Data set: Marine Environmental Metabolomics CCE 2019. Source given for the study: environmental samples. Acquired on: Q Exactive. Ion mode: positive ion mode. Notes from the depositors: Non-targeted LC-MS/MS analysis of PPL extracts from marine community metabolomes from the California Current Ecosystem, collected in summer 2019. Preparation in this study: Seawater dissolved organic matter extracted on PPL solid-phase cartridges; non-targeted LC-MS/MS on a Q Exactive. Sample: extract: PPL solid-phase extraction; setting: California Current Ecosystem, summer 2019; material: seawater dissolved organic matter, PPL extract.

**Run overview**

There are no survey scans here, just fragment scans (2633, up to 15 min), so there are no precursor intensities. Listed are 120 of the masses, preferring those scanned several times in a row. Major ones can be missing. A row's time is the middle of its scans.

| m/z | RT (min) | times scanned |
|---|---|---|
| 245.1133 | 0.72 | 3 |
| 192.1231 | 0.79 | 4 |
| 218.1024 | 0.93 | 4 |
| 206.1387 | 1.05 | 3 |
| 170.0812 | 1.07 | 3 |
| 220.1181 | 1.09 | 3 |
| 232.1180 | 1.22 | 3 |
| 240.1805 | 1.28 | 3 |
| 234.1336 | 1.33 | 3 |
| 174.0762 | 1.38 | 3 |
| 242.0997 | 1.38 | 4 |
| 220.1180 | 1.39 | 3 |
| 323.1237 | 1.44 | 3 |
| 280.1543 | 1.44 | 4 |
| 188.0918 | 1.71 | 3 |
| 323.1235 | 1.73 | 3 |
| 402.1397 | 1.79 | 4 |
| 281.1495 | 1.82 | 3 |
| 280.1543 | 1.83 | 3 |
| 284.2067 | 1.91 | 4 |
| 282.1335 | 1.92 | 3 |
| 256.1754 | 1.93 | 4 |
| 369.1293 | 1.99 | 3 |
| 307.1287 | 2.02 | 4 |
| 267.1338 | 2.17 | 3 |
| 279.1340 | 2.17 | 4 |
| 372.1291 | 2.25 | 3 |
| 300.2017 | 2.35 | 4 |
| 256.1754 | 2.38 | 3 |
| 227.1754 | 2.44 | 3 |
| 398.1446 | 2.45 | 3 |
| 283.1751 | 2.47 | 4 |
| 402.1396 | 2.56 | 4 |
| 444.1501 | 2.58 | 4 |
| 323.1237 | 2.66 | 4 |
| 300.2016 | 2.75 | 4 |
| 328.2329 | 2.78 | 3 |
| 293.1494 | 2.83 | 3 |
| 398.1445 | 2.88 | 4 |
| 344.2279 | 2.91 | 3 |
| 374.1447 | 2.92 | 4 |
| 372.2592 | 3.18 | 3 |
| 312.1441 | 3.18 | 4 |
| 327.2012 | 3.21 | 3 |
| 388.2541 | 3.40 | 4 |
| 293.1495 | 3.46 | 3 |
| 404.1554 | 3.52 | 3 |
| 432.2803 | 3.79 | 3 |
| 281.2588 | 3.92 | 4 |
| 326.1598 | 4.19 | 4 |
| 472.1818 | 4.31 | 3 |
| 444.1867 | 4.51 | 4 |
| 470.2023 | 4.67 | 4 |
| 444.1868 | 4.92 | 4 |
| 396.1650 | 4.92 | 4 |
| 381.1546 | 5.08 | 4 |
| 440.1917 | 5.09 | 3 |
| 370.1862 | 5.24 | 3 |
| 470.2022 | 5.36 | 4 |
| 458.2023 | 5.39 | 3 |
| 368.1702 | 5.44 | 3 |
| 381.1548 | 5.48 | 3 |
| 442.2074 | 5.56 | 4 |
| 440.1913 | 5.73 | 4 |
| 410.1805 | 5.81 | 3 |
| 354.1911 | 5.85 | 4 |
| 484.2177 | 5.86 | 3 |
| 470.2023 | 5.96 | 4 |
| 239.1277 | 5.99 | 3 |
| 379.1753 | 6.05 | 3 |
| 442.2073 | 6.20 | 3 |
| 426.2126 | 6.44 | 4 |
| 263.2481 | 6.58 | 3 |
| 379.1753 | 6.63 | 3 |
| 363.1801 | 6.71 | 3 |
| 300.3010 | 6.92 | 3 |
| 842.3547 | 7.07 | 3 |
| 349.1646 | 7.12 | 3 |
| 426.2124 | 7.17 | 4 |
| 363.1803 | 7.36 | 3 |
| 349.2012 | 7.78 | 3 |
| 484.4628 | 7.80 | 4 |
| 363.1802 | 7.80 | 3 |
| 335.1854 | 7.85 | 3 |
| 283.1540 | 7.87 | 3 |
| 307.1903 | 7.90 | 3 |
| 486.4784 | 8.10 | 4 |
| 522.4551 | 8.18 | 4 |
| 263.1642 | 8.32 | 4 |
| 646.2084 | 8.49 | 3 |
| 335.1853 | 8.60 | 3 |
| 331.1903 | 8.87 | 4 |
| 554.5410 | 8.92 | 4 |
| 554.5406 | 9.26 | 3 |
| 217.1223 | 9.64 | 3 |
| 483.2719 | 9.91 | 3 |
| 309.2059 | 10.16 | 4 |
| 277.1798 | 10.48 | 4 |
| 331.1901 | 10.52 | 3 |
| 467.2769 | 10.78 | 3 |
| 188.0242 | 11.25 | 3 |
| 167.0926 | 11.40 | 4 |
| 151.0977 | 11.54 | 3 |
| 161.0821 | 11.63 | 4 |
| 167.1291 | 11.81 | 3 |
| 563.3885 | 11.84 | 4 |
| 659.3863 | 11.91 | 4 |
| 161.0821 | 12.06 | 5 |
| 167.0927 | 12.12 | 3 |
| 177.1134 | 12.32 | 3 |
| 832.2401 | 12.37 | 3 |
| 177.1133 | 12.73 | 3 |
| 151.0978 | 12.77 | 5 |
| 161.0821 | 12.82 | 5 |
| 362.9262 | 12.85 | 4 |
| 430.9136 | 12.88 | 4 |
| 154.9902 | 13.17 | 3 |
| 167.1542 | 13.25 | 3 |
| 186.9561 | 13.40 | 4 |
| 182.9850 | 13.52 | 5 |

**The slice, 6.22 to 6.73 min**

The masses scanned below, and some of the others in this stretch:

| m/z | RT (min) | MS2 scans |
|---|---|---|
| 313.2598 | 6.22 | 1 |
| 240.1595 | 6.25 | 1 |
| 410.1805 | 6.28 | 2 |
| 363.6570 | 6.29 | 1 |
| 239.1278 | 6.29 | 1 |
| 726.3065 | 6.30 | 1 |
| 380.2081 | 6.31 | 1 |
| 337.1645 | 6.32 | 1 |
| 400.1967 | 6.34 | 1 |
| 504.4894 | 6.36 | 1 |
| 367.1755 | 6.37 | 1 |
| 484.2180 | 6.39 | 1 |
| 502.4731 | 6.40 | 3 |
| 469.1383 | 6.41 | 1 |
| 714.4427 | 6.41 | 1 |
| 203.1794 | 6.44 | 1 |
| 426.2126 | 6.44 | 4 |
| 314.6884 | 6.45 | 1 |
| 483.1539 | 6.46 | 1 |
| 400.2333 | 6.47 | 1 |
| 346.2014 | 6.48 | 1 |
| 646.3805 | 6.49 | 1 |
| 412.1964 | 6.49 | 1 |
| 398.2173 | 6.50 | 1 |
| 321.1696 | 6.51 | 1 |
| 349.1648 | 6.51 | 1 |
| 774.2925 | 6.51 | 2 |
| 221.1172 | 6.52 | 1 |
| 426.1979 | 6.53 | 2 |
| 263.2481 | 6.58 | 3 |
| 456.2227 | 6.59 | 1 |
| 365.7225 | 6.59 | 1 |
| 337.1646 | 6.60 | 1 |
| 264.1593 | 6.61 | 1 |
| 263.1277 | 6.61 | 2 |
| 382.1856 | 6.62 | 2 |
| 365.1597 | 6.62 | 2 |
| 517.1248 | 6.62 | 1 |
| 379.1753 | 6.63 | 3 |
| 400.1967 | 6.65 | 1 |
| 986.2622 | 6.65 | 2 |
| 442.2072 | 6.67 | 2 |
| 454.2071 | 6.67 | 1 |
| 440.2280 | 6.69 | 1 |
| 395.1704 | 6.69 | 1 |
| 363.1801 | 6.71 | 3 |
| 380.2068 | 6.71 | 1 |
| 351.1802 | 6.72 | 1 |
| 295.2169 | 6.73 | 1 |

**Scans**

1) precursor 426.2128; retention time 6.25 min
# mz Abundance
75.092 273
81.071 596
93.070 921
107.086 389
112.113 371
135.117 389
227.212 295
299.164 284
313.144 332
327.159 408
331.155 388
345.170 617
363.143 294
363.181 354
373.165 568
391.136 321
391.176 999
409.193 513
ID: Tentative composition C21H32NO8+.
Fragment ions: 391.176 C21H27O7+; 373.165 C21H25O6+; 363.181 C20H27O6+; 345.170 C20H25O5+; 331.155 C19H23O5+; 327.159 C20H23O4+; 313.144 C19H21O4+; 299.164 C19H23O3+; 135.117 C10H15+; 107.086 C8H11+; 93.070 C7H9+; 81.071 C6H9+

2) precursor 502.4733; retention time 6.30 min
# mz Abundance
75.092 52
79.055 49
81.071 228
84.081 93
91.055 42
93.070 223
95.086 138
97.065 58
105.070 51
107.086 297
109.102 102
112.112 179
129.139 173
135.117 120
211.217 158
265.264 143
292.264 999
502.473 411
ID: Tentative composition C32H60N3O+.
Fragment ions: 502.473 precursor; 292.264 C19H34NO+; 265.264 C17H33N2+; 211.217 C13H27N2+; 135.117 C10H15+; 129.139 C7H17N2+; 112.112 C7H14N+; 109.102 C8H13+; 107.086 C8H11+; 105.070 C8H9+; 97.065 C6H9O+; 95.086 C7H11+; 93.070 C7H9+; 91.055 C7H7+; 84.081 C5H10N+; 81.071 C6H9+; 79.055 C6H7+; 75.092 C3H11N2+

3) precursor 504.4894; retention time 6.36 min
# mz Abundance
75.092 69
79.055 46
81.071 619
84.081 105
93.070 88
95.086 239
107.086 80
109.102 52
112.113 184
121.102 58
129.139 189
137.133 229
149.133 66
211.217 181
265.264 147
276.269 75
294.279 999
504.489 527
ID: Tentative composition C32H62N3O+. This ion alone may not settle the call.
Fragment ions: 504.489 precursor; 294.279 C19H36NO+; 276.269 C19H34N+; 265.264 C17H33N2+; 211.217 C13H27N2+; 149.133 C11H17+; 137.133 C10H17+; 129.139 C7H17N2+; 121.102 C9H13+; 112.113 C7H14N+; 109.102 C8H13+; 107.086 C8H11+; 95.086 C7H11+; 93.070 C7H9+; 84.081 C5H10N+; 81.071 C6H9+; 79.055 C6H7+; 75.092 C3H11N2+

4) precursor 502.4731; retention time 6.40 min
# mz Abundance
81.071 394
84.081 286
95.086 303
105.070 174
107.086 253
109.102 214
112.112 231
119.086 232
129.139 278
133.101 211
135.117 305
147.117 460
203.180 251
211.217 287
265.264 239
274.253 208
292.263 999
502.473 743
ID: Tentative composition C32H60N3O+.
Fragment ions: 502.473 precursor; 292.263 C19H34NO+; 274.253 C19H32N+; 265.264 C17H33N2+; 211.217 C13H27N2+; 203.180 C15H23+; 147.117 C11H15+; 135.117 C10H15+; 129.139 C7H17N2+; 119.086 C9H11+; 112.112 C7H14N+; 109.102 C8H13+; 107.086 C8H11+; 105.070 C8H9+; 95.086 C7H11+; 84.081 C5H10N+; 81.071 C6H9+

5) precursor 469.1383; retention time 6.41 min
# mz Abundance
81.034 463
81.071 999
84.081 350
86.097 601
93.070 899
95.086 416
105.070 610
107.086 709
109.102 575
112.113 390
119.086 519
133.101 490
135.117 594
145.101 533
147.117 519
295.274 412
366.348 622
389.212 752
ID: Small ions: 147.117 C11H15+, 145.101 C11H13+, 135.117 C10H15+, 119.086 C9H11+, 112.113 C7H14N+, 109.102 C8H13+, 107.086 C8H11+, 105.070 C8H9+, 95.086 C7H11+, 93.070 C7H9+, 86.097 C5H12N+, 84.081 C5H10N+, 81.071 C6H9+, 81.034 C5H5O+. Possible markers: 86.097 (leucine or isoleucine immonium), 84.081 (lysine or pipecolate immonium). No formula scored well. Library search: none.

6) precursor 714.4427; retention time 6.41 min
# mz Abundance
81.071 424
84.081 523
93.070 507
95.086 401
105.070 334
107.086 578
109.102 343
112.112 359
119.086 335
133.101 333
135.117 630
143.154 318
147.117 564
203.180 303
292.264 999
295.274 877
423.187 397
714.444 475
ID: Small ions: 147.117 C11H15+, 143.154 C8H19N2+, 135.117 C10H15+, 119.086 C9H11+, 112.112 C7H14N+, 109.102 C8H13+, 107.086 C8H11+, 105.070 C8H9+, 95.086 C7H11+, 93.070 C7H9+, 84.081 C5H10N+, 81.071 C6H9+. Possible markers: 84.081 (lysine or pipecolate immonium). No formula scored well. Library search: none.

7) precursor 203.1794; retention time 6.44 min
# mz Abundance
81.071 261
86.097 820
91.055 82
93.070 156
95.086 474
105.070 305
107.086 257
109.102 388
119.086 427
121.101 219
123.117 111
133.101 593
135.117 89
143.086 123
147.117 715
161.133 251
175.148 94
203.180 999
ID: Precursor loses C2H4 to 175.148, C3H6 to 161.133, C4H8 to 147.117, C5H8 to 135.117. Small ions: 161.133 C12H17+, 147.117 C11H15+, 135.117 C10H15+, 123.117 C9H15+, 121.101 C9H13+, 119.086 C9H11+, 109.102 C8H13+, 107.086 C8H11+, 105.070 C8H9+, 95.086 C7H11+, 93.070 C7H9+, 91.055 C7H7+, 81.071 C6H9+. No formula scored well. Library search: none.

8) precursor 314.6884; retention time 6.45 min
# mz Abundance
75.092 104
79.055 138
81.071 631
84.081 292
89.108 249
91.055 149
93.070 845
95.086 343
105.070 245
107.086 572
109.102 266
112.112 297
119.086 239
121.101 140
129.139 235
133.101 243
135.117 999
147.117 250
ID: Small ions: 112.112 C7H14N+, 109.102 C8H13+, 107.086 C8H11+, 105.070 C8H9+, 95.086 C7H11+, 93.070 C7H9+, 91.055 C7H7+, 89.108 C4H13N2+, 84.081 C5H10N+, 81.071 C6H9+, 79.055 C6H7+, 75.092 C3H11N2+. Possible markers: 84.081 (lysine or pipecolate immonium). No formula scored well. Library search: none.

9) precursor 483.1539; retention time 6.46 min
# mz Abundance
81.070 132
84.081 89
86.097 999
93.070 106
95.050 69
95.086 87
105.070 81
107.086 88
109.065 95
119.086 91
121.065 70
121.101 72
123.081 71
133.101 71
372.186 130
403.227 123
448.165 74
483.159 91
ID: Small ions: 123.081 C8H11O+, 121.101 C9H13+, 121.065 C8H9O+, 119.086 C9H11+, 109.065 C7H9O+, 107.086 C8H11+, 105.070 C8H9+, 95.086 C7H11+, 95.050 C6H7O+, 93.070 C7H9+, 86.097 C5H12N+, 84.081 C5H10N+, 81.070 C6H9+. Possible markers: 86.097 (leucine or isoleucine immonium). No formula scored well. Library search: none.

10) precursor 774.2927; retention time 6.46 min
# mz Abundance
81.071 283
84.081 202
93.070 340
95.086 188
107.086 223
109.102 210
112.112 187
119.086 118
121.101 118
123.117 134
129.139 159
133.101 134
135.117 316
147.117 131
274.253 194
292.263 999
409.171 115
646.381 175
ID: Small ions: 147.117 C11H15+, 135.117 C10H15+, 129.139 C7H17N2+, 123.117 C9H15+, 121.101 C9H13+, 119.086 C9H11+, 112.112 C7H14N+, 109.102 C8H13+, 107.086 C8H11+, 95.086 C7H11+, 93.070 C7H9+, 84.081 C5H10N+, 81.071 C6H9+. Possible markers: 84.081 (lysine or pipecolate immonium). No formula scored well. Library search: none.

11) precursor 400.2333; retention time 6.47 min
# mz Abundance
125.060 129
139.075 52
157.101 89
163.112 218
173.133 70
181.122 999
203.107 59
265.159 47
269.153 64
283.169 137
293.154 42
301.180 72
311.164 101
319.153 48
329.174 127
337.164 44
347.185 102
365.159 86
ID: Ion C20H34NO7+, likely [M+NH4]+ of C20H30O7; structure open. This scan alone may not settle the call.
Fragment ions: 265.159 C19H21O+; 203.107 C13H15O2+; 181.122 C11H17O2+; 173.133 C13H17+; 163.112 C11H15O+; 157.101 C12H13+; 139.075 C8H11O2+; 125.060 C7H9O2+

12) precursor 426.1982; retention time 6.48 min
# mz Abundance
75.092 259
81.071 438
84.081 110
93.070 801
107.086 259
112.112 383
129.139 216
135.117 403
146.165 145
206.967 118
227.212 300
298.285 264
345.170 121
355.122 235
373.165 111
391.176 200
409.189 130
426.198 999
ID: Small ions: 146.165 C7H20N3+, 135.117 C10H15+, 129.139 C7H17N2+, 112.112 C7H14N+, 107.086 C8H11+, 93.070 C7H9+, 84.081 C5H10N+, 81.071 C6H9+, 75.092 C3H11N2+. Candidate ion formulas, none certain: C18H28N5O7+ 0.08. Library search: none.

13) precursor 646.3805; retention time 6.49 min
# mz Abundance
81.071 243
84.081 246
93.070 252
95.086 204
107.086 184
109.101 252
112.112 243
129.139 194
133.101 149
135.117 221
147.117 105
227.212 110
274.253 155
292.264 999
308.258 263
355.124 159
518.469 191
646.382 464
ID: Candidate ion formulas, none certain: C32H56NO12+ 0.50; C33H52N5O8+ 0.10. Under C32H56NO12+: peaks explained: 355.124 C13H23O11+, 308.258 C19H34NO2+, 292.264 C19H34NO+, 274.253 C19H32N+, 147.117 C11H15+, 135.117 C10H15+, 109.101 C8H13+, 107.086 C8H11+, 95.086 C7H11+, 93.070 C7H9+, 81.071 C6H9+. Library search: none.

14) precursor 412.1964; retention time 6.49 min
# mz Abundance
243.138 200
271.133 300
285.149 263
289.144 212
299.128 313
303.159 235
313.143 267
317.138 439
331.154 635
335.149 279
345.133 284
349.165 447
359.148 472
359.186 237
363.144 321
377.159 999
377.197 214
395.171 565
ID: Ion C20H30NO8+, likely [M+NH4]+ of C20H26O8; structure open.
Fragment ions: 395.171 C20H27O8+; 363.144 C19H23O7+; 349.165 C19H25O6+; 317.138 C18H21O5+; 303.159 C18H23O4+; 299.128 C18H19O4+; 289.144 C17H21O4+; 285.149 C18H21O3+; 271.133 C17H19O3+; 243.138 C16H19O2+

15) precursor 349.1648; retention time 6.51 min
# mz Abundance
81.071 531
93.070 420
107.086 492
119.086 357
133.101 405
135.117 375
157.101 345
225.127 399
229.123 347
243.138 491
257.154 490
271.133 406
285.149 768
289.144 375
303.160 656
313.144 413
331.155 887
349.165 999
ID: Precursor loses H2O to 331.155, 2 H2O to 313.144, CH2O2 to 303.160, CH2O2 + H2O to 285.149. Small ions: 135.117 C10H15+, 119.086 C9H11+, 107.086 C8H11+, 93.070 C7H9+, 81.071 C6H9+. No formula scored well. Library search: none.

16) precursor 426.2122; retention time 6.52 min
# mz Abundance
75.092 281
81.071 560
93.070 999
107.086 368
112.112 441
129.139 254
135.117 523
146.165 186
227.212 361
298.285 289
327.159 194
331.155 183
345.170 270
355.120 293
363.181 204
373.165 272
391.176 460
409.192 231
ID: Tentative composition C21H32NO8+.
Fragment ions: 391.176 C21H27O7+; 373.165 C21H25O6+; 363.181 C20H27O6+; 345.170 C20H25O5+; 331.155 C19H23O5+; 327.159 C20H23O4+; 135.117 C10H15+; 107.086 C8H11+; 93.070 C7H9+; 81.071 C6H9+

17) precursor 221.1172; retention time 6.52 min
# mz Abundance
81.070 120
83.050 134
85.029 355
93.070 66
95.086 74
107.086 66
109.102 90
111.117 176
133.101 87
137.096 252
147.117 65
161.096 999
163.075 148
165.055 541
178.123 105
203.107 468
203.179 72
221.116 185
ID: Ion C13H17O3+, likely [M+H]+ of C13H16O3; structure open.
Fragment ions: 221.116 precursor; 203.107 C13H15O2+; 165.055 C9H9O3+; 163.075 C10H11O2+; 161.096 C11H13O+; 147.117 C11H15+; 137.096 C9H13O+; 109.102 C8H13+; 107.086 C8H11+; 95.086 C7H11+; 93.070 C7H9+; 85.029 C4H5O2+; 83.050 C5H7O+; 81.070 C6H9+

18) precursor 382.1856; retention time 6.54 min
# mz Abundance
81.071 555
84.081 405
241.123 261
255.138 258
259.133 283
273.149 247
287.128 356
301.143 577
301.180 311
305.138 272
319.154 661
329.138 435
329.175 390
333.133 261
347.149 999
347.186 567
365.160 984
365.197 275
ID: Ion formula C19H28NO7+; adduct and structure open.
Fragment ions: 365.160 C19H25O7+; 333.133 C18H21O6+; 319.154 C18H23O5+; 305.138 C17H21O5+; 301.143 C18H21O4+; 287.128 C17H19O4+; 273.149 C17H21O3+; 259.133 C16H19O3+; 255.138 C17H19O2+; 241.123 C16H17O2+; 81.071 C6H9+

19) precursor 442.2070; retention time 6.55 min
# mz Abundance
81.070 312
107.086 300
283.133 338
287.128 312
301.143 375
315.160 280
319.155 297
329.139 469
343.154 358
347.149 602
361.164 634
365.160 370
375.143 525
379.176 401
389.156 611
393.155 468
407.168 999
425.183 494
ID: Ion formula C21H32NO9+; adduct and structure open.
Fragment ions: 425.183 C21H29O9+; 393.155 C20H25O8+; 379.176 C20H27O7+; 365.160 C19H25O7+; 347.149 C19H23O6+; 343.154 C20H23O5+; 329.139 C19H21O5+; 319.155 C18H23O5+; 315.160 C19H23O4+; 283.133 C18H19O3+; 107.086 C8H11+; 81.070 C6H9+

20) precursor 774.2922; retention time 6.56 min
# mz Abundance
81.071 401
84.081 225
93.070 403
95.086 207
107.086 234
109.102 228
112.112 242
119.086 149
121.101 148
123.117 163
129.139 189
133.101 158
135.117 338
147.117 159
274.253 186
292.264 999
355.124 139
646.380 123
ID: Small ions: 147.117 C11H15+, 135.117 C10H15+, 129.139 C7H17N2+, 123.117 C9H15+, 121.101 C9H13+, 119.086 C9H11+, 112.112 C7H14N+, 109.102 C8H13+, 107.086 C8H11+, 95.086 C7H11+, 93.070 C7H9+, 84.081 C5H10N+, 81.071 C6H9+. Possible markers: 84.081 (lysine or pipecolate immonium). No formula scored well. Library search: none.

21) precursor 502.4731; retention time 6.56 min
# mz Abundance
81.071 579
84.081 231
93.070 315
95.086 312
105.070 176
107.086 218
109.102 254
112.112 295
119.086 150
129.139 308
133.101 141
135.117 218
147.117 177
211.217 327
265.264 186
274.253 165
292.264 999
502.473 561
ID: Tentative composition C32H60N3O+.
Fragment ions: 502.473 precursor; 292.264 C19H34NO+; 274.253 C19H32N+; 265.264 C17H33N2+; 211.217 C13H27N2+; 147.117 C11H15+; 135.117 C10H15+; 129.139 C7H17N2+; 119.086 C9H11+; 112.112 C7H14N+; 109.102 C8H13+; 107.086 C8H11+; 105.070 C8H9+; 95.086 C7H11+; 93.070 C7H9+; 84.081 C5H10N+; 81.071 C6H9+

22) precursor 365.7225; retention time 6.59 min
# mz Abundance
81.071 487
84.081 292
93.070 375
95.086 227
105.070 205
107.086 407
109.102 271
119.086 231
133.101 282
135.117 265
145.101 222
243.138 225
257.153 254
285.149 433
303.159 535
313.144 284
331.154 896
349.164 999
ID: Small ions: 145.101 C11H13+, 135.117 C10H15+, 119.086 C9H11+, 109.102 C8H13+, 107.086 C8H11+, 105.070 C8H9+, 95.086 C7H11+, 93.070 C7H9+, 84.081 C5H10N+, 81.071 C6H9+. Possible markers: 84.081 (lysine or pipecolate immonium). No formula scored well. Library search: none.

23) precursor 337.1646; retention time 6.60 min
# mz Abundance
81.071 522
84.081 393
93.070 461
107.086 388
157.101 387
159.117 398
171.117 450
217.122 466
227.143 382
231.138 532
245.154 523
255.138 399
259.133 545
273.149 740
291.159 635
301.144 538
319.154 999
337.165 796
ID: Precursor loses H2O to 319.154, 2 H2O to 301.144, CH2O2 to 291.159, CH2O2 + H2O to 273.149. Small ions: 157.101 C12H13+, 107.086 C8H11+, 93.070 C7H9+, 84.081 C5H10N+, 81.071 C6H9+. Possible markers: 84.081 (lysine or pipecolate immonium). No formula scored well. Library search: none.

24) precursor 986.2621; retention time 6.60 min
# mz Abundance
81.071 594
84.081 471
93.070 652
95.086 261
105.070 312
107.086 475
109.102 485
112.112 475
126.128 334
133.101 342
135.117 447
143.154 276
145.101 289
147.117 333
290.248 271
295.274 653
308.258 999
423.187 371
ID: Small ions: 147.117 C11H15+, 145.101 C11H13+, 143.154 C8H19N2+, 135.117 C10H15+, 126.128 C8H16N+, 112.112 C7H14N+, 109.102 C8H13+, 107.086 C8H11+, 105.070 C8H9+, 95.086 C7H11+, 93.070 C7H9+, 84.081 C5H10N+, 81.071 C6H9+. Possible markers: 84.081 (lysine or pipecolate immonium). No formula scored well. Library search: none.

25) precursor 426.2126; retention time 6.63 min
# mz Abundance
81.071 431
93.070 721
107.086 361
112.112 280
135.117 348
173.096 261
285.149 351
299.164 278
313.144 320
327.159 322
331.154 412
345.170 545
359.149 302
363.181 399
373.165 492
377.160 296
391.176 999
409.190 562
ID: Ion formula C21H32NO8+; adduct and structure open. This scan alone may not settle the call.
Fragment ions: 391.176 C21H27O7+; 377.160 C20H25O7+; 373.165 C21H25O6+; 363.181 C20H27O6+; 359.149 C20H23O6+; 345.170 C20H25O5+; 331.154 C19H23O5+; 327.159 C20H23O4+; 313.144 C19H21O4+; 299.164 C19H23O3+; 285.149 C18H21O3+; 173.096 C12H13O+; 135.117 C10H15+; 107.086 C8H11+; 93.070 C7H9+; 81.071 C6H9+

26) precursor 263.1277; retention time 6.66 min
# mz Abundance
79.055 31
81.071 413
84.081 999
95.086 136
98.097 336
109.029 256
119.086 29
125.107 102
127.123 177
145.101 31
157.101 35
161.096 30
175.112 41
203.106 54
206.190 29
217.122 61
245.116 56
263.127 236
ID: Small ions: 127.123 C7H15N2+, 125.107 C7H13N2+, 109.029 C6H5O2+, 98.097 C6H12N+, 95.086 C7H11+, 84.081 C5H10N+, 81.071 C6H9+. Possible markers: 84.081 (lysine or pipecolate immonium). No formula scored well. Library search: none.

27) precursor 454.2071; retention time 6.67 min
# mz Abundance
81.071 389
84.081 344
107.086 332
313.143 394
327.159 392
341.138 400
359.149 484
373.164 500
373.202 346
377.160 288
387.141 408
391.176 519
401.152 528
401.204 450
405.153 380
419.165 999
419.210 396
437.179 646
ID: Ion formula C22H32NO9+; adduct and structure open.

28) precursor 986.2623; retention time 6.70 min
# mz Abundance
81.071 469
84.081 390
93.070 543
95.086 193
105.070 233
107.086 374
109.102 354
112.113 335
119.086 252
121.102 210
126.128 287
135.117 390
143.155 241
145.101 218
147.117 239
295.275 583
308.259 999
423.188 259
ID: Small ions: 147.117 C11H15+, 143.155 C8H19N2+, 135.117 C10H15+, 126.128 C8H16N+, 121.102 C9H13+, 119.086 C9H11+, 112.113 C7H14N+, 109.102 C8H13+, 107.086 C8H11+, 105.070 C8H9+, 95.086 C7H11+, 93.070 C7H9+, 84.081 C5H10N+, 81.071 C6H9+. Possible markers: 84.081 (lysine or pipecolate immonium). No formula scored well. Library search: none.

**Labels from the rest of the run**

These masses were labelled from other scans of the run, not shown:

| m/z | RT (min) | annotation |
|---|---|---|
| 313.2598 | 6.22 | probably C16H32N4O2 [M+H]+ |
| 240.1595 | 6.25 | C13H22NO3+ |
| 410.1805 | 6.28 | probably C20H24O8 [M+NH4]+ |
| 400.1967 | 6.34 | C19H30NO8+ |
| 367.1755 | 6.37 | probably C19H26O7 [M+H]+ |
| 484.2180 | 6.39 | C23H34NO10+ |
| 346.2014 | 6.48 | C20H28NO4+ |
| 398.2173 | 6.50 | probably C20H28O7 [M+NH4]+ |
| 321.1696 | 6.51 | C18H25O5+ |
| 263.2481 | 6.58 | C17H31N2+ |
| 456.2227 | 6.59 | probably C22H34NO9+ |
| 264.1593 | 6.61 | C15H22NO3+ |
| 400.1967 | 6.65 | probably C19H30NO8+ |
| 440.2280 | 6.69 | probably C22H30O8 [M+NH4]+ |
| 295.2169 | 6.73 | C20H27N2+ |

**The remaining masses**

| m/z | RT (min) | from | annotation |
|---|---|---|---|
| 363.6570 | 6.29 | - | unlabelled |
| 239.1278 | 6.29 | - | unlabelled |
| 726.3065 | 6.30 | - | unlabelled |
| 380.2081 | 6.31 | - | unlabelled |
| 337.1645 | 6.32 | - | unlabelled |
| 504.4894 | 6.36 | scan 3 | tentatively C32H62N3O+ |
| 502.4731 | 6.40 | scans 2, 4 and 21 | tentatively C32H60N3O+ |
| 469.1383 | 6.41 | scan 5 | unlabelled |
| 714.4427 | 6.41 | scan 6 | unlabelled |
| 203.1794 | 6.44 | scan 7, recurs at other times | unlabelled (perhaps background, or a peak's tail) |
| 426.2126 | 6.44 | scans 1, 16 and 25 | tentatively C21H32NO8+ |
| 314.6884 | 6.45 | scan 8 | unlabelled |
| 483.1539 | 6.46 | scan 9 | unlabelled |
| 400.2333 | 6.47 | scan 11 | probably C20H30O7 [M+NH4]+ |
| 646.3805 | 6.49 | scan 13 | unlabelled |
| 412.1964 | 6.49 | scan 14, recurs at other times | probably C20H26O8 [M+NH4]+ (perhaps background, or a peak's tail) |
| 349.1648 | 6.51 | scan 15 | unlabelled |
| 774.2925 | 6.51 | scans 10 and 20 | unlabelled |
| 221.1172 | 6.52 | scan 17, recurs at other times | probably C13H16O3 [M+H]+ (perhaps background, or a peak's tail) |
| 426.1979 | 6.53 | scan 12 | unlabelled |
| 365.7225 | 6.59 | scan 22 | unlabelled |
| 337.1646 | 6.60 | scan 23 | unlabelled |
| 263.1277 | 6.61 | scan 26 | unlabelled |
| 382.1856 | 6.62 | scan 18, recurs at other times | C19H28NO7+ (perhaps background, or a peak's tail) |
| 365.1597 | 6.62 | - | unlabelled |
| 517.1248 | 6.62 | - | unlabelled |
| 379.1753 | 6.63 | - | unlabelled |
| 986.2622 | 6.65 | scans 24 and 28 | unlabelled |
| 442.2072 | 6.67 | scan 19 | C21H32NO9+ |
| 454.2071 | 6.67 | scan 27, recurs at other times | probably C22H32NO9+ (perhaps background, or a peak's tail) |
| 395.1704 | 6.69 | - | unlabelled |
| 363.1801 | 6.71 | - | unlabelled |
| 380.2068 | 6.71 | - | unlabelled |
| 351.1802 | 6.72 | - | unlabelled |